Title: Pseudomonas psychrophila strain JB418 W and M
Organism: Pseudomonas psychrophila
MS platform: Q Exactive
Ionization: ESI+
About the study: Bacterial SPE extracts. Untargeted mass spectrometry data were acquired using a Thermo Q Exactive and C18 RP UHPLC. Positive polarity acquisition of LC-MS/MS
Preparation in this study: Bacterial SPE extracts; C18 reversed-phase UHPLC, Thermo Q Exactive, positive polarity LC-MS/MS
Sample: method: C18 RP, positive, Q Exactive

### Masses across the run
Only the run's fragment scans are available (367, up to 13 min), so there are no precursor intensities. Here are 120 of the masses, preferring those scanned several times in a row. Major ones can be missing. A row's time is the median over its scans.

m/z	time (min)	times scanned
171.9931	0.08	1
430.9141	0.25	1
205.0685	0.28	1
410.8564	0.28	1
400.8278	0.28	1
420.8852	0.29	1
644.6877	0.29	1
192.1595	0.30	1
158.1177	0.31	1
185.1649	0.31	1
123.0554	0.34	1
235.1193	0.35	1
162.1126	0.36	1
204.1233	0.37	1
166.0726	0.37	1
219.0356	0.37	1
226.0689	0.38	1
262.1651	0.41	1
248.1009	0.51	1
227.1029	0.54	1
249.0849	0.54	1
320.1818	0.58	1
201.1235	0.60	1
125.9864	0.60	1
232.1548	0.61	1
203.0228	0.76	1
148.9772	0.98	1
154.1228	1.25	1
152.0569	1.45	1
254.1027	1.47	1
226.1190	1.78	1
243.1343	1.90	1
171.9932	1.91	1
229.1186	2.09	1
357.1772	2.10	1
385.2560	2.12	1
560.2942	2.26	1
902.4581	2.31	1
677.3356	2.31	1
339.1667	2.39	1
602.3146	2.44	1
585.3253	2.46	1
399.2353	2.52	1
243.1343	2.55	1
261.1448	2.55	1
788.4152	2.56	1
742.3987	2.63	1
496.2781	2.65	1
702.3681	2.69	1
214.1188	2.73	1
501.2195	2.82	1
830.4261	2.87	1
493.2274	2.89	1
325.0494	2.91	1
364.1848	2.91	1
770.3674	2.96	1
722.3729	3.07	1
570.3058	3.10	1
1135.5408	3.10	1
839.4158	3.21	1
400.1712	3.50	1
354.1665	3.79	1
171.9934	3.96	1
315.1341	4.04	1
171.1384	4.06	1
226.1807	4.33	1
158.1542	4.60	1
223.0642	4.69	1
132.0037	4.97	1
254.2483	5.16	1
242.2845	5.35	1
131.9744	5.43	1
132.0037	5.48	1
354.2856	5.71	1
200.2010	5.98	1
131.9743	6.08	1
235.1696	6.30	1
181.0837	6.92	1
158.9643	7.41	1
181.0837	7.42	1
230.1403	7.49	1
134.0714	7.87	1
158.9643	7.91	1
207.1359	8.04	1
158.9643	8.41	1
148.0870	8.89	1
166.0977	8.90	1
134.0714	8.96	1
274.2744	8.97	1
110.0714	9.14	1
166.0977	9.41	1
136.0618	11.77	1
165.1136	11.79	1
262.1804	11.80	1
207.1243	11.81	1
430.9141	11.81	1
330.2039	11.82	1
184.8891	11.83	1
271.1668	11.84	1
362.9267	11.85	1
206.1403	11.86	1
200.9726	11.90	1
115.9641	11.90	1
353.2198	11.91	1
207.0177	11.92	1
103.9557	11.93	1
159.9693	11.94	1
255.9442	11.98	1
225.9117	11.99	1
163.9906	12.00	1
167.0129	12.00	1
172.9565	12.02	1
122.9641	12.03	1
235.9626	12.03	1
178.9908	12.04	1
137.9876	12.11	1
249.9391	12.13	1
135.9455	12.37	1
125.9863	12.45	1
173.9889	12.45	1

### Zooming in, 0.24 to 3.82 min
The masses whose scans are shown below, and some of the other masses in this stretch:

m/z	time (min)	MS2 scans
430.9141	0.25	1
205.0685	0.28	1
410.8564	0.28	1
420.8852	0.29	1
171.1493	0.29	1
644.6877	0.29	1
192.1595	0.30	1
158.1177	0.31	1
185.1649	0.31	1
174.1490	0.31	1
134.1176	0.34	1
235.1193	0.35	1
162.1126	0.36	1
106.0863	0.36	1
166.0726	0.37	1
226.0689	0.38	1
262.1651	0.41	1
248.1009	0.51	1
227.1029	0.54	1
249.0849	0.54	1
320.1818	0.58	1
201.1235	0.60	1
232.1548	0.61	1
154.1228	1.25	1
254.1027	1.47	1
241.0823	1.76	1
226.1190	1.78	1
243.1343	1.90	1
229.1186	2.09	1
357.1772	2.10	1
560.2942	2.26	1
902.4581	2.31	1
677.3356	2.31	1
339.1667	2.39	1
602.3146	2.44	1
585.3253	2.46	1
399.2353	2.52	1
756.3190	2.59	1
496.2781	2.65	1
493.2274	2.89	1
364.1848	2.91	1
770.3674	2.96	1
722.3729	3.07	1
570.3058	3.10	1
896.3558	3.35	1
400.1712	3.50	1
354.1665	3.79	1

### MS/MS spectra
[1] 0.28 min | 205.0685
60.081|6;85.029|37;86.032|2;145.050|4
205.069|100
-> Mannitol, OCC(O)C(O)C(O)C(O)CO or a close isomer (C6H14O6, [M+Na]+).
Fragment ions: m/z 85.029 C4H5O2+; m/z 145.050 C6H9O4+; m/z 205.069 C6H14NaO6+ (precursor)

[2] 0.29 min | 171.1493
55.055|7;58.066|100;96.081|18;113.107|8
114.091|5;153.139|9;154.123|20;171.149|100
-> Ion C9H19N2O+, likely [M+H]+ of C9H18N2O; structure open.
Fragment ions: m/z 55.055 C4H7+; m/z 58.066 C3H8N+; m/z 96.081 C6H10N+ (loss of C3H9NO); m/z 113.107 C6H13N2+ (loss of C3H6O); m/z 114.091 C6H12NO+ (loss of C3H7N); m/z 153.139 C9H17N2+ (loss of H2O); m/z 154.123 C9H16NO+ (loss of NH3); m/z 171.149 C9H19N2O+ (precursor)
Ranked candidates for C9H18N2O [M+H]+: 0.38 CC1(C)CC(=NO)CC(C)(C)N1; 0.62 none of these

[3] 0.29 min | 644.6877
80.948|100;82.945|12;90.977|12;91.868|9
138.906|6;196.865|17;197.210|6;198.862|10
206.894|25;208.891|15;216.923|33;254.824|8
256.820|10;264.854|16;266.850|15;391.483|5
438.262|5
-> Reads as inorganic or metal-containing ion.

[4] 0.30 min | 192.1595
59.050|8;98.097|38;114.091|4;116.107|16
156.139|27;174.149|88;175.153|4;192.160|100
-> [M+H]+ of Triisopropanolamine (C9H21NO3); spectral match. C(C(C)O)N(CC(C)O)CC(C)O.
Fragment ions: m/z 59.050 C3H7O+; m/z 98.097 C6H12N+; m/z 114.091 C6H12NO+; m/z 116.107 C6H14NO+ (loss of C3H8O2); m/z 156.139 C9H18NO+ (loss of 2 H2O); m/z 174.149 C9H20NO2+ (loss of H2O); m/z 192.160 C9H22NO3+ (precursor)

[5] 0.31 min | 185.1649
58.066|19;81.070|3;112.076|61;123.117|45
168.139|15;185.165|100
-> Composition C10H21N2O+; not identified further.
Fragment ions: m/z 58.066 C3H8N+; m/z 81.070 C6H9+; m/z 112.076 C6H10NO+ (loss of C4H11N); m/z 123.117 C9H15+ (loss of CH6N2O); m/z 168.139 C10H18NO+ (loss of NH3); m/z 185.165 C10H21N2O+ (precursor)

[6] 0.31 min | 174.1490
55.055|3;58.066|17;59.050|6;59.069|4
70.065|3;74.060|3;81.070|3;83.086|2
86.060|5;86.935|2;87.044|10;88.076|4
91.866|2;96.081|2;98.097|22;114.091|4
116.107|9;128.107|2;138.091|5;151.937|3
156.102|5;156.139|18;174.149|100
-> Appears at about the same time as scan 4, and together they fit one molecule, C9H21NO3, as [M+H]+ there and [M+H-H2O]+ here. So this ion is probably C9H20NO2+.
Fragment ions: m/z 55.055 C4H7+; m/z 58.066 C3H8N+; m/z 59.050 C3H7O+; m/z 70.065 C4H8N+; m/z 74.060 C3H8NO+; m/z 81.070 C6H9+; m/z 83.086 C6H11+ (loss of C3H9NO2); m/z 86.060 C4H8NO+ (loss of C5H12O); m/z 87.044 C4H7O2+ (loss of C5H13N); m/z 88.076 C4H10NO+ (loss of C5H10O); m/z 96.081 C6H10N+; m/z 98.097 C6H12N+ (loss of C3H8O2); m/z 114.091 C6H12NO+ (loss of C3H8O); m/z 116.107 C6H14NO+ (loss of C3H6O); m/z 128.107 C7H14NO+ (loss of C2H6O); m/z 156.139 C9H18NO+ (loss of H2O); m/z 174.149 C9H20NO2+ (precursor)

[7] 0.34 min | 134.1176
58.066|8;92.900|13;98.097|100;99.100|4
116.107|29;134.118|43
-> Diisopropanolamine, C6H15NO2, [M+H]+, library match (level 2). SMILES CC(O)CNCC(C)O.
Fragment ions: m/z 58.066 C3H8N+ (loss of C3H8O2); m/z 98.097 C6H12N+ (loss of 2 H2O); m/z 116.107 C6H14NO+ (loss of H2O); m/z 134.118 C6H16NO2+ (precursor)

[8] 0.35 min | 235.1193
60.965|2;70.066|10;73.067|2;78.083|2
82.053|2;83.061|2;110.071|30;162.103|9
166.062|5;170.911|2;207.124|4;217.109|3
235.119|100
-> [M+H]+ of Cyclo(his-pro) (C11H14N4O2); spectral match. O=C1NC(Cc2cnc[nH]2)C(=O)N2CCCC12.
Fragment ions: m/z 70.066 C4H8N+; m/z 110.071 C5H8N3+; m/z 162.103 C9H12N3+ (loss of C2H3NO2); m/z 166.062 C7H8N3O2+ (loss of C4H7N); m/z 207.124 C10H15N4O+ (loss of CO); m/z 217.109 C11H13N4O+ (loss of H2O); m/z 235.119 C11H15N4O2+ (precursor)

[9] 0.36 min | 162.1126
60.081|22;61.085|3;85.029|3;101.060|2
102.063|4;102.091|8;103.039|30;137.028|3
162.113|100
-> Composition C7H16NO3+; not identified further.
Fragment ions: m/z 60.081 C3H10N+; m/z 85.029 C4H5O2+; m/z 101.060 C5H9O2+ (loss of C2H7NO); m/z 102.091 C5H12NO+ (loss of C2H4O2); m/z 103.039 C4H7O3+ (loss of C3H9N); m/z 162.113 C7H16NO3+ (precursor)

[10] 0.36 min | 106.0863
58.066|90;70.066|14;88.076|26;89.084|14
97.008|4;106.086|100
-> Ion C4H12NO2+, likely [M+H]+ of C4H11NO2; structure open.
Fragment ions: m/z 58.066 C3H8N+ (loss of CH4O2); m/z 70.066 C4H8N+ (loss of 2 H2O); m/z 88.076 C4H10NO+ (loss of H2O); m/z 106.086 C4H12NO2+ (precursor)
Ranked candidates for C4H11NO2 [M+H]+: 0.13 N-ethyl-2-hydroxyethanamine oxide, CC[NH+]([O-])CCO; 0.09 2-hydroxy-N,N-dimethylethanamine oxide, C[N+](C)([O-])CCO; 0.78 none of these

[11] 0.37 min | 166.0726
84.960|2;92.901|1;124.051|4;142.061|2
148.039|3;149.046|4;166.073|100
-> Ion C6H8N5O+, likely [M+H]+ of C6H7N5O; structure open.
Fragment ions: m/z 124.051 C5H6N3O+ (loss of CH2N2); m/z 148.039 C6H4N4O+•; m/z 149.046 C6H5N4O+ (loss of NH3); m/z 166.073 C6H8N5O+ (precursor)
Ranked candidates for C6H7N5O [M+H]+: 0.31 7-MeG, Cn1cnc2nc(N)nc(O)c21; 0.09 9-Methylguanine, Cn1cnc2c(O)nc(N)nc21; 0.06 2-amino-6,7-dihydro-3H-pteridin-4-one, Nc1nc2c(c(=O)[nH]1)=NCCN=2; 0.54 none of these

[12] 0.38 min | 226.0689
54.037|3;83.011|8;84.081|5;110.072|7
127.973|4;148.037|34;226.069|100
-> Composition C8H13NNaO5+; not identified further. This ion alone may not settle the call.
Fragment ions: m/z 83.011 C2H4NaO2+; m/z 84.081 C5H10N+; m/z 148.037 C6H7NNaO2+ (loss of C2H6O3); m/z 226.069 C8H13NNaO5+ (precursor)

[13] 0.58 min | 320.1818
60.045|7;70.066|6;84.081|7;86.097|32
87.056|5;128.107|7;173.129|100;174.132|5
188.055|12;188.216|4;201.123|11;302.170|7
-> Ion C13H26N3O6+, likely [M+H]+ of C13H25N3O6; structure open. Class: Polypeptides.
Fragment ions: m/z 60.045 C2H6NO+; m/z 70.066 C4H8N+; m/z 84.081 C5H10N+; m/z 86.097 C5H12N+; m/z 87.056 C3H7N2O+; m/z 128.107 C7H14NO+; m/z 173.129 C8H17N2O2+; m/z 188.055 C7H10NO5+; m/z 201.123 C9H17N2O3+; m/z 302.170 C13H24N3O5+ (loss of H2O)

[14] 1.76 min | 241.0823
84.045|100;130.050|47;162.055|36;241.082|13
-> Ion C10H13N2O5+, likely [M+H]+ of C10H12N2O5; structure open.
Fragment ions: m/z 84.045 C4H6NO+; m/z 130.050 C5H8NO3+; m/z 162.055 C9H8NO2+ (loss of CH5NO3); m/z 241.082 C10H13N2O5+ (precursor)

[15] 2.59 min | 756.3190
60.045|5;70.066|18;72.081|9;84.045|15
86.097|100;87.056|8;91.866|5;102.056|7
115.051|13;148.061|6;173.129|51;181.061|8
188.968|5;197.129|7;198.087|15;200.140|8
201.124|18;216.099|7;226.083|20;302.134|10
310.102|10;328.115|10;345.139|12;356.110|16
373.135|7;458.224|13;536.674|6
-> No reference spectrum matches. Formula: undetermined. Low-mass fragments fit 173.129 C8H17N2O2+, 115.051 C4H7N2O2+, 102.056 C4H8NO2+, 87.056 C3H7N2O+, 86.097 C5H12N+, 84.045 C4H6NO+, 72.081 C4H10N+, 70.066 C4H8N+.

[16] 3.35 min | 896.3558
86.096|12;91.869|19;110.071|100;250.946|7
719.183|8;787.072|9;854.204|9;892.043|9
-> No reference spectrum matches. Formula: undetermined. Low-mass fragments fit 110.071 C5H8N3+, 86.096 C5H12N+.

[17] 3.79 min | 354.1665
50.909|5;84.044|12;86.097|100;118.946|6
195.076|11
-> Best ion formula, uncertain: C16H24N3O6+.
Fragment ions: m/z 84.044 C4H6NO+; m/z 86.097 C5H12N+

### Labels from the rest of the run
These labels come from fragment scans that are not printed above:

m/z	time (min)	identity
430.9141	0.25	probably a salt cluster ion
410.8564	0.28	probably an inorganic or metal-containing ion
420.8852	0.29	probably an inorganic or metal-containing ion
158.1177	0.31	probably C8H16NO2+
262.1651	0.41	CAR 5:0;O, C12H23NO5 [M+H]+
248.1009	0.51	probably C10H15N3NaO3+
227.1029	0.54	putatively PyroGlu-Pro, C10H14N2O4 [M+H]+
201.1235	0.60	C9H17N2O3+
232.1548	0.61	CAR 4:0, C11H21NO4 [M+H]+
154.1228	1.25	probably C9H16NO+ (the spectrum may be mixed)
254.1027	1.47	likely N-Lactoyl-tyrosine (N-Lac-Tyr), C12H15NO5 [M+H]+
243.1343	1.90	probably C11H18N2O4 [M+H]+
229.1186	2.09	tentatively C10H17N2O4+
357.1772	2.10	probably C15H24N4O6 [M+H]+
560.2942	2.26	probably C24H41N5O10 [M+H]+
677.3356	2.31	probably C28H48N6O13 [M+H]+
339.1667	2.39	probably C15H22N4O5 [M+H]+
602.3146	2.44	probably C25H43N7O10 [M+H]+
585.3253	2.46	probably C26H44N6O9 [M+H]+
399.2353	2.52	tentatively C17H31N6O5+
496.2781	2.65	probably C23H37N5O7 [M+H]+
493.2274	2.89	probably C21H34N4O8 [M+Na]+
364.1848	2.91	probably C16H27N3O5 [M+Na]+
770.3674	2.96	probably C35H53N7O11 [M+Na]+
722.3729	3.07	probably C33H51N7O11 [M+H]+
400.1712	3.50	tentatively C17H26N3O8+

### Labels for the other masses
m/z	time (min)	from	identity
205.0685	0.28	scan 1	Mannitol or an isomer, C6H14O6 [M+Na]+
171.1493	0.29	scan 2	probably C9H18N2O [M+H]+
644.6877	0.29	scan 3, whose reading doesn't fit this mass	unknown
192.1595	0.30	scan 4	putatively Triisopropanolamine, C9H21NO3 [M+H]+, usually a lab contaminant
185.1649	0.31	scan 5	C10H21N2O+
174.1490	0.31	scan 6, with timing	probably [M+H-H2O]+ of the molecule that gives 192.1595 (putatively Triisopropanolamine), usually a lab contaminant
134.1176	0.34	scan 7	putatively Diisopropanolamine, C6H15NO2 [M+H]+, usually a lab contaminant
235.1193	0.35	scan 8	putatively Cyclo(his-pro), C11H14N4O2 [M+H]+
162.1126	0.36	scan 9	C7H16NO3+
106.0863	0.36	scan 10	probably C4H11NO2 [M+H]+
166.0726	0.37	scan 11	probably C6H7N5O [M+H]+
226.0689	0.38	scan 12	probably C8H13NNaO5+
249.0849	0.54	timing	probably [M+Na]+ of the molecule that gives 227.1029 (putatively PyroGlu-Pro)
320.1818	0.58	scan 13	probably C13H25N3O6 [M+H]+
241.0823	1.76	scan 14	probably C10H12N2O5 [M+H]+
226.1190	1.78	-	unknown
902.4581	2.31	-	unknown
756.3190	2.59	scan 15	unknown
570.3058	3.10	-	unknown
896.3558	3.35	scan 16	unknown
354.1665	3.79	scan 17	tentatively C16H24N3O6+

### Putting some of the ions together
- At 0.30 min, 2 masses probably come from one molecule, putatively Triisopropanolamine (C9H21NO3), usually a lab contaminant: 192.1595 [M+H]+ and 174.1490 [M+H-H2O]+.
- At 0.54 min, 2 masses probably come from one molecule, putatively PyroGlu-Pro (C10H14N2O4): 227.1029 [M+H]+ and 249.0849 [M+Na]+.